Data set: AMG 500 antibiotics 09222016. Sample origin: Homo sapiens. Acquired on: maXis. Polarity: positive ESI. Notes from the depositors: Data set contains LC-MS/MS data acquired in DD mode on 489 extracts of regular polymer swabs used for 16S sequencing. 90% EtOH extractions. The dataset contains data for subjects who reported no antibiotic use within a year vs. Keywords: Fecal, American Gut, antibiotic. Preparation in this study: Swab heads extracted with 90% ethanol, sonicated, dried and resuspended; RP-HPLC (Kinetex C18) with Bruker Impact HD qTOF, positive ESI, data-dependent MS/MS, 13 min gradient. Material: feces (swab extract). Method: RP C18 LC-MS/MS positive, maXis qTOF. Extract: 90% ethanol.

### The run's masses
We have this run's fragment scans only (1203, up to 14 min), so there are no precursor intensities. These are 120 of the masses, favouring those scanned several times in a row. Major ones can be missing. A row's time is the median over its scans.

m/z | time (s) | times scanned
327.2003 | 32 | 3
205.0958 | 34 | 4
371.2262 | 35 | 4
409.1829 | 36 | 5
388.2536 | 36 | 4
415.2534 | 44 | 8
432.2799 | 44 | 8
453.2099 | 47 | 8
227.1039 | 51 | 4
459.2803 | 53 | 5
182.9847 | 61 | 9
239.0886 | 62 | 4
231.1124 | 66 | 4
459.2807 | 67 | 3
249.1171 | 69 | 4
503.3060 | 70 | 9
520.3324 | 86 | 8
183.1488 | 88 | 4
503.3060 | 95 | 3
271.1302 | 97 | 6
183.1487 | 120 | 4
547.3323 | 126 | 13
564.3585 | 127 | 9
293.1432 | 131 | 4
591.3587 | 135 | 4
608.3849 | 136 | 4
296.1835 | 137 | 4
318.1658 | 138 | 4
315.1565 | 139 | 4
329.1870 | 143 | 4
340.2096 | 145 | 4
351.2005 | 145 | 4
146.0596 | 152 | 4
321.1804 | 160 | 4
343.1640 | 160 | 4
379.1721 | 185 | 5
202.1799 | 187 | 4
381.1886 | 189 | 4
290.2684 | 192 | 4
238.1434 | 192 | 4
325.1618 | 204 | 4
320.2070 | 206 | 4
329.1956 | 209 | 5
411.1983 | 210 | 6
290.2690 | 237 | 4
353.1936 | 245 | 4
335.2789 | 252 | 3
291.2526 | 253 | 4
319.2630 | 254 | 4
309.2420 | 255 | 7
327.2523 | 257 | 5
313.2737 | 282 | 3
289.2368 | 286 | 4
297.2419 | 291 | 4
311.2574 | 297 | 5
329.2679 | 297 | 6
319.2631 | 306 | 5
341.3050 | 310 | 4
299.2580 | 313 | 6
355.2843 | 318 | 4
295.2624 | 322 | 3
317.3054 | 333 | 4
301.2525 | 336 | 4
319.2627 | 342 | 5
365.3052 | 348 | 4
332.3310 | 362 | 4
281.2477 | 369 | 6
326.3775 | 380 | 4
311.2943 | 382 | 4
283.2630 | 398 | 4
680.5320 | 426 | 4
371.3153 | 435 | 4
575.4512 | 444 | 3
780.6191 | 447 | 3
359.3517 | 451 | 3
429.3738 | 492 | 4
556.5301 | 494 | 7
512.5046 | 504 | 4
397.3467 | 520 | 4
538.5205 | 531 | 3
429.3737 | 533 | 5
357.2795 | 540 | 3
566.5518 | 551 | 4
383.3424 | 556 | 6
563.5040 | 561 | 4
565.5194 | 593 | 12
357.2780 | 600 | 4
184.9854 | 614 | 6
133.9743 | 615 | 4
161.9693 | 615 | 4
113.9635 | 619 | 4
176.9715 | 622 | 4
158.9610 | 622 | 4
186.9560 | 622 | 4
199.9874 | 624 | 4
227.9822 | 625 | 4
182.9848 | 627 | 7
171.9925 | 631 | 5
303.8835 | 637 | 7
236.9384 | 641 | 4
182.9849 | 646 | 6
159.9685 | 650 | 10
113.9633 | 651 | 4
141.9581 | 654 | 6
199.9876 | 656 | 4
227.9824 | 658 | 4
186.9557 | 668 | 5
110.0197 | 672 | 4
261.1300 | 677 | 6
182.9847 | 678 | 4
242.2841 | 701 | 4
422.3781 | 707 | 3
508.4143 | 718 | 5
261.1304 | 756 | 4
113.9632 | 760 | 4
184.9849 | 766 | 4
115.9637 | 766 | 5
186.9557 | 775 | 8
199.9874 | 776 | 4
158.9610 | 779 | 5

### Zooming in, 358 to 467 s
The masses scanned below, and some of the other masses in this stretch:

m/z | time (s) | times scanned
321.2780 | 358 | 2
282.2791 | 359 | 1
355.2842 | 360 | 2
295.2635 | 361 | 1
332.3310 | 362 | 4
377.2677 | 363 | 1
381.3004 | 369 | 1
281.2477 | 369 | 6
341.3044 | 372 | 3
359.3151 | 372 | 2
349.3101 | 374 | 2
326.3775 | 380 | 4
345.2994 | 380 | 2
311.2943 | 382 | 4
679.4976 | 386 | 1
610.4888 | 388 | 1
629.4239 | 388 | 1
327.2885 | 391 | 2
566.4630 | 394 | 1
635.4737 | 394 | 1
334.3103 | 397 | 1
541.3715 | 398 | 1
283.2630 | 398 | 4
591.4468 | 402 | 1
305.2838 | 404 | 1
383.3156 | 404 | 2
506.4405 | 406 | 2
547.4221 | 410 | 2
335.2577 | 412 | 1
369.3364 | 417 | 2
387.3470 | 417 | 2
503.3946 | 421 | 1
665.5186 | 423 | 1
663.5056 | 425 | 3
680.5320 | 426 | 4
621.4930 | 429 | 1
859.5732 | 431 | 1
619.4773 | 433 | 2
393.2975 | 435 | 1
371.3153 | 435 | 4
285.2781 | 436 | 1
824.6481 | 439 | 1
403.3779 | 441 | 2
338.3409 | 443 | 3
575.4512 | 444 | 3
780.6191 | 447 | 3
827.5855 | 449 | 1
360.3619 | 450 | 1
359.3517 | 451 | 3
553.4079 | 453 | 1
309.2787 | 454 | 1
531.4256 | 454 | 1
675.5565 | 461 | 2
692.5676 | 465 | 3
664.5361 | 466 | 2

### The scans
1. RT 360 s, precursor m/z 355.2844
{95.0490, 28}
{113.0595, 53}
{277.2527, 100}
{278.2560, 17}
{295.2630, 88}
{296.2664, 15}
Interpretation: C21H39O4+; most likely C21H38O4 as [M+H]+. No structure assigned.
Peaks: 95.0490 C6H7O+; 113.0595 C6H9O2+; 277.2527 C19H33O+; 295.2630 C19H35O2+
Chance of each structure for C21H38O4 [M+H]+: Persenone B, CCCCCCCCCCCCCC=CC(=O)CC(O)COC(C)=O (45%); C=CCCCCCCCC(O)C1CC(OC(C)=O)C(CCCCC)O1 (3%); none of these (52%)

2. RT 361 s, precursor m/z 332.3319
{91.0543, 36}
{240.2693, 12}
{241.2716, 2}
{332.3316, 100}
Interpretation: [M]+ of C23H42N: Benzyl-dimethyl-tetradecylammonium, CCCCCCCCCCCCCC[N+](C)(C)Cc1ccccc1, or an isomer much like it.
Peaks: 91.0543 C7H7+; 240.2693 C16H34N+; 332.3316 C23H42N+ (precursor)

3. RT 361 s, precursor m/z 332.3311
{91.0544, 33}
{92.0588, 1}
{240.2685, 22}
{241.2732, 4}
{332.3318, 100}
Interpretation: [M]+ of C23H42N: Benzyl-dimethyl-tetradecylammonium, CCCCCCCCCCCCCC[N+](C)(C)Cc1ccccc1, or an isomer much like it. Class: Benzene and substituted derivatives.
Peaks: 91.0544 C7H7+; 240.2685 C16H34N+; 332.3318 C23H42N+ (precursor)

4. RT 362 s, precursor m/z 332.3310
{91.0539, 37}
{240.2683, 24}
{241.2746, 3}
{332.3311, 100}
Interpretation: [M]+ of C23H42N: Benzyl-dimethyl-tetradecylammonium, CCCCCCCCCCCCCC[N+](C)(C)Cc1ccccc1, or an isomer much like it.
Peaks: 91.0539 C7H7+; 240.2683 C16H34N+; 332.3311 C23H42N+ (precursor)

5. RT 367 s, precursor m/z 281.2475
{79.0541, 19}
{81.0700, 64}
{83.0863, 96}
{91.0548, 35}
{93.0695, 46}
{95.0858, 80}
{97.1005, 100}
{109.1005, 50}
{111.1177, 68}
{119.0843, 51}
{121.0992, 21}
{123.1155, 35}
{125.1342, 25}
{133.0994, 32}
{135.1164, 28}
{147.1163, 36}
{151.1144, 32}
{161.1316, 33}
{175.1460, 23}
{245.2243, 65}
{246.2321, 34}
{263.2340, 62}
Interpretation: Composition C18H33O2+; not identified further.
Peaks: 79.0541 C6H7+; 81.0700 C6H9+; 83.0863 C6H11+; 91.0548 C7H7+; 93.0695 C7H9+; 95.0858 C7H11+; 97.1005 C7H13+; 109.1005 C8H13+; 111.1177 C8H15+; 119.0843 C9H11+; 123.1155 C9H15+; 135.1164 C10H15+; 147.1163 C11H15+; 245.2243 C18H29+; 246.2321 C18H30+•

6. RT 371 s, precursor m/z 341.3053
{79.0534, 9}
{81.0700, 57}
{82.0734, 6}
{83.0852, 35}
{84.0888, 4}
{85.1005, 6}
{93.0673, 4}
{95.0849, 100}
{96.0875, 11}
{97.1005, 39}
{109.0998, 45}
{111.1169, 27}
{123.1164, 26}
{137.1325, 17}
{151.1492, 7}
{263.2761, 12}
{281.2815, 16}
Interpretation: Composition C21H41O3+; not identified further.
Peaks: 79.0534 C6H7+; 81.0700 C6H9+; 83.0852 C6H11+; 85.1005 C6H13+; 95.0849 C7H11+; 97.1005 C7H13+; 109.0998 C8H13+; 111.1169 C8H15+; 123.1164 C9H15+; 137.1325 C10H17+; 281.2815 C19H37O+

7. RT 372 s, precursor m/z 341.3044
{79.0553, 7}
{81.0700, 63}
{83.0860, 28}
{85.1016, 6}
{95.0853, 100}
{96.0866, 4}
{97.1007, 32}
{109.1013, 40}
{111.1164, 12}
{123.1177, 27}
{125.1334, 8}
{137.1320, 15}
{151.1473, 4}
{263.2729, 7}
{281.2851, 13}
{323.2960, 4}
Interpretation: Composition C21H41O3+; not identified further.
Peaks: 81.0700 C6H9+; 83.0860 C6H11+; 85.1016 C6H13+; 95.0853 C7H11+; 97.1007 C7H13+; 109.1013 C8H13+; 111.1164 C8H15+; 137.1320 C10H17+; 151.1473 C11H19+; 263.2729 C19H35+; 281.2851 C19H37O+

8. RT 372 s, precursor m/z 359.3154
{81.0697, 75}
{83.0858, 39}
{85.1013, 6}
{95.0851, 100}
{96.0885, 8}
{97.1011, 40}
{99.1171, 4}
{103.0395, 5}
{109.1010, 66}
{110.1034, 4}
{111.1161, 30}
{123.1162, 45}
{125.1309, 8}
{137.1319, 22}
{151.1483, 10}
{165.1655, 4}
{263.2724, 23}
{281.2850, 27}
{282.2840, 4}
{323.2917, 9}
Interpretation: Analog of 2,4-dihydroxyheptadecyl acetate (CCCCCCCCCCCCCC(O)CC(O)COC(C)=O); mass difference +28.0313, +C2H4. That gives C21H42O4 ([M+H]+). Most simply C2H4 more (chain two carbons longer, or two methyls), position undetermined. Treat the relationship as a lead only.
Peaks: 81.0697 C6H9+; 83.0858 C6H11+; 95.0851 C7H11+; 97.1011 C7H13+; 99.1171 C7H15+; 103.0395 C4H7O3+; 109.1010 C8H13+; 111.1161 C8H15+; 123.1162 C9H15+; 137.1319 C10H17+; 151.1483 C11H19+; 263.2724 C19H35+; 281.2850 C19H37O+; 323.2917 C21H39O2+

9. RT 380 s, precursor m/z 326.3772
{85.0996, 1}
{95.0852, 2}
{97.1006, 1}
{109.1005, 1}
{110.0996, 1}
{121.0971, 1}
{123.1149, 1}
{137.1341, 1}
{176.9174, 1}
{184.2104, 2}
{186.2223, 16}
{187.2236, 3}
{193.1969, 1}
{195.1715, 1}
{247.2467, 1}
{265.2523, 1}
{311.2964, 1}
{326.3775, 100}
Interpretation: [M]+ of C22H48N; probably Didecyl-dimethylammonium, CCCCCCCCCC[N+](C)(C)CCCCCCCCCC or a near isomer.
Peaks: 97.1006 C7H13+; 186.2223 C12H28N+; 326.3775 C22H48N+ (precursor)
Chance of each structure for C22H48N [M]+: Didecyl-dimethylammonium, CCCCCCCCCC[N+](C)(C)CCCCCCCCCC (39%); none of these (61%)

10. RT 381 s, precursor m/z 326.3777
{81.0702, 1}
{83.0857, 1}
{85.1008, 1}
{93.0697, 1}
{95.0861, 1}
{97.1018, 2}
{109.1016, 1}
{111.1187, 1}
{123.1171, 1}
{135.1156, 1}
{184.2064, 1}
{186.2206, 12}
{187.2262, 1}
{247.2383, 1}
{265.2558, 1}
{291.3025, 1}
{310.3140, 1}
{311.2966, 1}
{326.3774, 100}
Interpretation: Composition C22H48N+; not identified further. Class: Organonitrogen compounds.
Peaks: 83.0857 C6H11+; 85.1008 C6H13+; 97.1018 C7H13+; 184.2064 C12H26N+; 186.2206 C12H28N+; 326.3774 C22H48N+ (precursor)

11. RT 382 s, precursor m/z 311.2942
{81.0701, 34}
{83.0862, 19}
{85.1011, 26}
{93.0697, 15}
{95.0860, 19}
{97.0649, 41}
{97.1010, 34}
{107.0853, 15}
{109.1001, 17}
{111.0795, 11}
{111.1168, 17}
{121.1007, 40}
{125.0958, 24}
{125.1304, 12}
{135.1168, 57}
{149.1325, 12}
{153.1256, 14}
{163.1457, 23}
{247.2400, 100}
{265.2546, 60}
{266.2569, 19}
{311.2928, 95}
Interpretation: C20H39O2+; most likely C20H38O2 as [M+H]+. No structure assigned.
Peaks: 81.0701 C6H9+; 83.0862 C6H11+; 85.1011 C6H13+; 93.0697 C7H9+; 95.0860 C7H11+; 97.0649 C6H9O+; 97.1010 C7H13+; 107.0853 C8H11+; 109.1001 C8H13+; 111.0795 C7H11O+; 111.1168 C8H15+; 121.1007 C9H13+; 125.0958 C8H13O+; 135.1168 C10H15+; 149.1325 C11H17+; 247.2400 C18H31+; 311.2928 C20H39O2+ (precursor)

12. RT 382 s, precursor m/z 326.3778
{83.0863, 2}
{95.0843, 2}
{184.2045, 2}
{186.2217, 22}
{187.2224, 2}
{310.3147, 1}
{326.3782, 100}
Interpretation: [M]+ of C22H48N: Didecyl-dimethylammonium, CCCCCCCCCC[N+](C)(C)CCCCCCCCCC, or an isomer much like it.
Peaks: 83.0863 C6H11+; 184.2045 C12H26N+; 186.2217 C12H28N+; 326.3782 C22H48N+ (precursor)

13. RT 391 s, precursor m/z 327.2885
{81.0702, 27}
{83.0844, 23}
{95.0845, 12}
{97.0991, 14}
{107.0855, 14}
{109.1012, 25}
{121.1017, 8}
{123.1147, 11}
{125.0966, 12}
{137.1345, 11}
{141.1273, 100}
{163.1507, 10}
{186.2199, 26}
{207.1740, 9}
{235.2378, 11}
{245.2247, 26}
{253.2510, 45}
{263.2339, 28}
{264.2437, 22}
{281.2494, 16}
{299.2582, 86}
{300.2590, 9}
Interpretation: C20H39O3+; most likely C20H38O3 as [M+H]+. No structure assigned.
Peaks: 81.0702 C6H9+; 83.0844 C6H11+; 95.0845 C7H11+; 107.0855 C8H11+; 109.1012 C8H13+; 121.1017 C9H13+; 125.0966 C8H13O+; 141.1273 C9H17O+; 245.2247 C18H29+; 253.2510 C17H33O+; 299.2582 C18H35O3+
Chance of each structure for C20H38O3 [M+H]+: ethyl 10-oxooctadecanoate, CCCCCCCCC(=O)CCCCCCCCC(=O)OCC (25%); none of these (75%)

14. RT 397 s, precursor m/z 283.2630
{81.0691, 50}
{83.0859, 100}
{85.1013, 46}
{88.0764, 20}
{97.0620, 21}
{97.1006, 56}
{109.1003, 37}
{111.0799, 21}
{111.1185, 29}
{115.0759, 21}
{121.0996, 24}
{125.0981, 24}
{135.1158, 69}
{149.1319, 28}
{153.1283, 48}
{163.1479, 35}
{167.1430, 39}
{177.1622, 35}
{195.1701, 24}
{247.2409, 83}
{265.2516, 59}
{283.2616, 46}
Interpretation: Composition C18H35O2+; not identified further. May be an in-source fragment.
Peaks: 81.0691 C6H9+; 83.0859 C6H11+; 85.1013 C6H13+; 97.1006 C7H13+; 109.1003 C8H13+; 111.0799 C7H11O+; 115.0759 C6H11O2+; 135.1158 C10H15+; 149.1319 C11H17+; 167.1430 C11H19O+; 247.2409 C18H31+; 265.2516 C18H33O+; 283.2616 C18H35O2+ (precursor)

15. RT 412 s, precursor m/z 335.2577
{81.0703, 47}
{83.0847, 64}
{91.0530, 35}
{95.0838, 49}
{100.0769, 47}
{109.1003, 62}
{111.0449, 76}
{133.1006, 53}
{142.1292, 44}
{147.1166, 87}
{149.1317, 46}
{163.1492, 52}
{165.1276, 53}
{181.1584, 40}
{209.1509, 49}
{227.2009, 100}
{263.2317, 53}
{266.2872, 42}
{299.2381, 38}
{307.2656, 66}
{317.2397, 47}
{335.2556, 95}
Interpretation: Composition C21H35O3+; not identified further.

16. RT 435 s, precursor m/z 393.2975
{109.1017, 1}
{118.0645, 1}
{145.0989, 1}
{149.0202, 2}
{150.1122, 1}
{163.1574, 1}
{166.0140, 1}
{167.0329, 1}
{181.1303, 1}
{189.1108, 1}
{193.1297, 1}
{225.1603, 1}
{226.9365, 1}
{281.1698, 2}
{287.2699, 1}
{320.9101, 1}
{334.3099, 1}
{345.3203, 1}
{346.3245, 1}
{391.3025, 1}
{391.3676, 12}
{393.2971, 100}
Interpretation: Tentative composition C22H42NaO4+. A better scan would help confirm this.

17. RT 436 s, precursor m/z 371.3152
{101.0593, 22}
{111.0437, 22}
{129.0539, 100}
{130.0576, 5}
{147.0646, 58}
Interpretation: [M+H]+, C22H42O4, CCCCC(CC)COC(=O)CCCCC(=O)OCC(CC)CCCC, Di(2-ethylhexyl) adipate [level 2] Regioisomers cannot be ruled out by MS2.
Peaks: 101.0593 C5H9O2+; 111.0437 C6H7O2+; 129.0539 C6H9O3+; 147.0646 C6H11O4+

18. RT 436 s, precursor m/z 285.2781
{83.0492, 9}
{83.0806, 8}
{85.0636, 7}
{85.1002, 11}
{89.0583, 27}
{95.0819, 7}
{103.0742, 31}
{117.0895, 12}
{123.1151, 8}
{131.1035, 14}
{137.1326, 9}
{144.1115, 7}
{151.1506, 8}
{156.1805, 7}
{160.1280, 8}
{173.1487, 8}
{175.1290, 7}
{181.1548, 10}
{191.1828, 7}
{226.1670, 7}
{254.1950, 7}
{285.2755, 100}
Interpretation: Low-mass fragments fit 89.0583 C4H9O2+, 85.1002 C6H13+. Possible markers: 89.0583 (polyethylene glycol unit).

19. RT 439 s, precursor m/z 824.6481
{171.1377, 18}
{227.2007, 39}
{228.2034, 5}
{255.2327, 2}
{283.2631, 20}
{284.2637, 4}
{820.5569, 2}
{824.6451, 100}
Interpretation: C44H90NO12+; most likely C44H86O12 as [M+NH4]+. No structure assigned.
Peaks: 171.1377 C10H19O2+; 227.2007 C14H27O2+; 255.2327 C16H31O2+; 283.2631 C18H35O2+; 824.6451 C44H90NO12+ (precursor)
Chance of each structure for C44H86O12 [M+NH4]+: CCCCCCCCCCCCCC(=O)OCCOCCOCCOCCOCCOCCOCCOCCOCCOC(=O)CCCCCCCCCCC (in silico) (19%); none of these (81%)

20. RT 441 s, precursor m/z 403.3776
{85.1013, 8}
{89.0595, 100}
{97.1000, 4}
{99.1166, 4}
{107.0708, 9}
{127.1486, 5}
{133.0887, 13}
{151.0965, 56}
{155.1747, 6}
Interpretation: Tentatively 2-[2-(2-octadecoxyethoxy)ethoxy]ethanol, CCCCCCCCCCCCCCCCCCOCCOCCOCCO or a related isomer (C24H50O4, [M+H]+). Class: Organooxygen compounds.
Peaks: 85.1013 C6H13+; 97.1000 C7H13+; 99.1166 C7H15+; 107.0708 C4H11O3+; 127.1486 C9H19+; 151.0965 C6H15O4+

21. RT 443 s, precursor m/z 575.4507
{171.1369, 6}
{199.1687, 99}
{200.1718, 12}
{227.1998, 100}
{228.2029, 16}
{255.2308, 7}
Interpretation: [M+H]+ of C32H62O8; probably CCCCCCCCCCCC(=O)OCCOCCOCCOCCOCCOC(=O)CCCCCCCCC or a near isomer.
Peaks: 171.1369 C10H19O2+; 199.1687 C12H23O2+; 227.1998 C14H27O2+; 255.2308 C16H31O2+

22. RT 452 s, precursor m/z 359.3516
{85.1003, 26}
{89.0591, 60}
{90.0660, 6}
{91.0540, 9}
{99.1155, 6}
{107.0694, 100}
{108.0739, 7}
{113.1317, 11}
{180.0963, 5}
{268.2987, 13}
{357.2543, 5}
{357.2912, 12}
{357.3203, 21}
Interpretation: A weak lead: MG O-19:0, C22H46O3, [M+H]+. A better scan would help confirm this.
Peaks: 85.1003 C6H13+; 99.1155 C7H15+; 107.0694 C4H11O3+; 113.1317 C8H17+

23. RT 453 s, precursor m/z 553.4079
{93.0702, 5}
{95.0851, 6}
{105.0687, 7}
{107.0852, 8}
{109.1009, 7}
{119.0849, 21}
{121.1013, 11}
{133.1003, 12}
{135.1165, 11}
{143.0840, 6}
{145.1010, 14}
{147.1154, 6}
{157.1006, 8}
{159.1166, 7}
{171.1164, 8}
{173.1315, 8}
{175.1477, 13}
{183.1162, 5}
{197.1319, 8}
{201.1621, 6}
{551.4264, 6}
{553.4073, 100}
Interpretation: Low-mass fragments fit 173.1315 C13H17+, 171.1164 C13H15+, 159.1166 C12H15+, 157.1006 C12H13+, 145.1010 C11H13+, 135.1165 C10H15+, 133.1003 C10H13+, 121.1013 C9H13+, 119.0849 C9H11+, 109.1009 C8H13+, 107.0852 C8H11+, 95.0851 C7H11+, 93.0702 C7H9+. Formula candidates: C32H57O7+ 0.46.

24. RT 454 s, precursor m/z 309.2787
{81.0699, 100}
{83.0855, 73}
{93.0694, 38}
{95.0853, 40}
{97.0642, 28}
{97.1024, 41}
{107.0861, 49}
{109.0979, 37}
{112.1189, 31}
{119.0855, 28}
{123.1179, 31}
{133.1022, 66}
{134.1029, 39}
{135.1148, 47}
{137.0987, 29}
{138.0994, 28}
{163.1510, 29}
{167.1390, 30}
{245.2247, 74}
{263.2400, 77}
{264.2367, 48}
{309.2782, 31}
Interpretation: A weak lead: FA 18:2 ethyl ester, C20H36O2, [M+H]+.

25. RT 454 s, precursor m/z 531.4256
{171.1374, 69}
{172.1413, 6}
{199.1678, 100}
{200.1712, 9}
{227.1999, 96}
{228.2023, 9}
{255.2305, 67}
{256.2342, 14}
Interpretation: Tentative composition C30H59O7+.
Peaks: 171.1374 C10H19O2+; 199.1678 C12H23O2+; 227.1999 C14H27O2+; 255.2305 C16H31O2+
Chance of each structure for C30H58O7 [M+H]+: CCCCCCCCCCCC(=O)OCCOCCOCCOCCOC(=O)CCCCCCCCC (48%); none of these (52%)

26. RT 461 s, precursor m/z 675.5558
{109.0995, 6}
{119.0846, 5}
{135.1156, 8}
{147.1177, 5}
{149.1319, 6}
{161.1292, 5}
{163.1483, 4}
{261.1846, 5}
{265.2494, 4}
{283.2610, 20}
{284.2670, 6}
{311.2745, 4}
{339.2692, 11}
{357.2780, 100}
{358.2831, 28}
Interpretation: C42H75O6+; most likely C42H74O6 as [M+H]+. No structure assigned. Class: Steroids and steroid derivatives.
Peaks: 119.0846 C9H11+; 135.1156 C10H15+; 149.1319 C11H17+; 163.1483 C12H19+; 261.1846 C17H25O2+; 283.2610 C18H35O2+; 311.2745 C23H35+; 339.2692 C24H35O+; 357.2780 C24H37O2+
Chance of each structure for C42H74O6 [M+H]+: CCCCCCC(O)CCCCCCCCCCC(=O)OC1CCC2(C)C(CCC3C2CC(O)C2(C)C(C(C)CCC(=O)O)CCC32)C1 (in silico) (8%); CCCCCCC(O)CCCCCCCCCCC(=O)OC1CCC2(C)C(C1)CC(O)C1C2CCC2(C)C(C(C)CCC(=O)O)CCC12 (in silico) (6%); none of these (86%)

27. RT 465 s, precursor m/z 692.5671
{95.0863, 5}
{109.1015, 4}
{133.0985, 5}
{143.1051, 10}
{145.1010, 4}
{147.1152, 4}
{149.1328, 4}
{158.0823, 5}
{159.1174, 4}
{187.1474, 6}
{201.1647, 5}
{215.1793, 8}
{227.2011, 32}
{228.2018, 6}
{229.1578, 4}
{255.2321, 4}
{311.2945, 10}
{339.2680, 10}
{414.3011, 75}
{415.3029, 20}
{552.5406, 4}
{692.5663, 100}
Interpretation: Low-mass fragments fit 159.1174 C12H15+, 149.1328 C11H17+, 109.1015 C8H13+, 95.0863 C7H11+.

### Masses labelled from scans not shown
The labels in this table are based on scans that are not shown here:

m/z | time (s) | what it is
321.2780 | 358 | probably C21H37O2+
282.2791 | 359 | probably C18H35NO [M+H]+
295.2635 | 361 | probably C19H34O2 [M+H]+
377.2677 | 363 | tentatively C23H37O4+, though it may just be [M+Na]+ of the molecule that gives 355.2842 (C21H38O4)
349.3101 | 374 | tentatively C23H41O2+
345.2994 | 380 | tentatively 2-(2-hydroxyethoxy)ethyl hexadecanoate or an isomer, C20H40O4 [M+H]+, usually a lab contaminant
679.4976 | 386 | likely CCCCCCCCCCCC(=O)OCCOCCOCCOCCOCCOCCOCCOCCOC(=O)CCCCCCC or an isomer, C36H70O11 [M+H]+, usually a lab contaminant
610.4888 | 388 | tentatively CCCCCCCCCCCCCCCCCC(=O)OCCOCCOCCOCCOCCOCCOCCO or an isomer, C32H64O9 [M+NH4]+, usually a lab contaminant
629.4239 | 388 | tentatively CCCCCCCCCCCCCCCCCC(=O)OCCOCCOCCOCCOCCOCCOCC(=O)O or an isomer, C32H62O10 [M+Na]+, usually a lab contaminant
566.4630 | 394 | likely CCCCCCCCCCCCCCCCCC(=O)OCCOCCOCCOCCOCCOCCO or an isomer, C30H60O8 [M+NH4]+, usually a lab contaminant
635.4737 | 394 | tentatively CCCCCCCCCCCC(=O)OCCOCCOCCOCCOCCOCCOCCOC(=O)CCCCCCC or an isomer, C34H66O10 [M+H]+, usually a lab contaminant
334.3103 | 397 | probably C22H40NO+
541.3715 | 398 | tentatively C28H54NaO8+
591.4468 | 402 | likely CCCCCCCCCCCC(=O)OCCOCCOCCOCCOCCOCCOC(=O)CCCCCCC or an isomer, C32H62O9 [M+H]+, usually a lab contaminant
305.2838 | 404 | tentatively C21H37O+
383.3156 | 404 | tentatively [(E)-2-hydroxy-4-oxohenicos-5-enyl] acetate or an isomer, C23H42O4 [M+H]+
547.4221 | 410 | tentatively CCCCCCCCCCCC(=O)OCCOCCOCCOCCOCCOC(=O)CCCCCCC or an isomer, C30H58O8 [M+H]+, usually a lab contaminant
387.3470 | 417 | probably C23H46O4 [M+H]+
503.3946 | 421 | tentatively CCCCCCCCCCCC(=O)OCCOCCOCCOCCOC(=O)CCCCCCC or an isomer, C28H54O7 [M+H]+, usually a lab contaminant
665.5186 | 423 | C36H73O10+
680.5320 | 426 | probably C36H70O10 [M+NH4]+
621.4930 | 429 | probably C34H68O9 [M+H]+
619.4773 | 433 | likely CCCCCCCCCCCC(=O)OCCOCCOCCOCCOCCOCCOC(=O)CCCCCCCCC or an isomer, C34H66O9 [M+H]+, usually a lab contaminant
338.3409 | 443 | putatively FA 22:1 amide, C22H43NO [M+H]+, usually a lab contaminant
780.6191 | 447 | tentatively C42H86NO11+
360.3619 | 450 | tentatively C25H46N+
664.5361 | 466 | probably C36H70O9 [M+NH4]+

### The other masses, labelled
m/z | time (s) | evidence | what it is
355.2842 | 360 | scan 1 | probably C21H38O4 [M+H]+
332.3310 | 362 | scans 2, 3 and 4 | Benzyl-dimethyl-tetradecylammonium or an isomer, C23H42N [M]+, usually a lab contaminant
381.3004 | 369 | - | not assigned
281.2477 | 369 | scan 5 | C18H33O2+
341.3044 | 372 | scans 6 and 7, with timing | probably [M+H-H2O]+ of the molecule that gives 359.3151 (C21H42O4)
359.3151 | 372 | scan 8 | probably C21H42O4 [M+H]+
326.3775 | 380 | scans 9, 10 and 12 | likely Didecyl-dimethylammonium or an isomer, C22H48N [M]+, usually a lab contaminant
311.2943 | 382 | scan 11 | probably C20H38O2 [M+H]+
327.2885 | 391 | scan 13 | probably C20H38O3 [M+H]+
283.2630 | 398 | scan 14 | C18H35O2+
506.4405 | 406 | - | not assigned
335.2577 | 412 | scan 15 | probably C21H35O3+
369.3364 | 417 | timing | probably [M+H-H2O]+ of the molecule that gives 387.3470 (C23H46O4)
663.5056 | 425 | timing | probably [M+H]+ of the molecule that gives 680.5320 (C36H70O10)
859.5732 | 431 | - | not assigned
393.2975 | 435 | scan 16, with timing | probably [M+Na]+ of the molecule that gives 371.3153 (putatively Di(2-ethylhexyl) adipate), usually a lab contaminant
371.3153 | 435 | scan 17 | putatively Di(2-ethylhexyl) adipate, C22H42O4 [M+H]+, usually a lab contaminant
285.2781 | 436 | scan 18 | not assigned
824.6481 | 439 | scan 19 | probably C44H86O12 [M+NH4]+
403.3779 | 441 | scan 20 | tentatively 2-[2-(2-octadecoxyethoxy)ethoxy]ethanol or an isomer, C24H50O4 [M+H]+, usually a lab contaminant
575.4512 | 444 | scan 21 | likely CCCCCCCCCCCC(=O)OCCOCCOCCOCCOCCOC(=O)CCCCCCCCC or an isomer, C32H62O8 [M+H]+, usually a lab contaminant
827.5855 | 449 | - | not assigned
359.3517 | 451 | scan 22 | tentatively MG O-19:0, C22H46O3 [M+H]+
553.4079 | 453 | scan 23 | not assigned
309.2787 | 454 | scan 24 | tentatively FA 18:2 ethyl ester, C20H36O2 [M+H]+
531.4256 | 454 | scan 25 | tentatively C30H59O7+
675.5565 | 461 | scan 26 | probably C42H74O6 [M+H]+
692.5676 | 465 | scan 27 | not assigned

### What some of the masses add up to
- At 372 s, 2 masses probably come from one molecule, C21H42O4: 359.3151 [M+H]+ and 341.3044 [M+H-H2O]+.
- At 417 s, 2 masses probably come from one molecule, C23H46O4: 387.3470 [M+H]+ and 369.3364 [M+H-H2O]+.
- At 426 s, 2 masses probably come from one molecule, C36H70O10: 680.5320 [M+NH4]+ and 663.5056 [M+H]+.
- At 435 s, 2 masses probably come from one molecule, putatively Di(2-ethylhexyl) adipate (C22H42O4), usually a lab contaminant: 371.3153 [M+H]+ and 393.2975 [M+Na]+.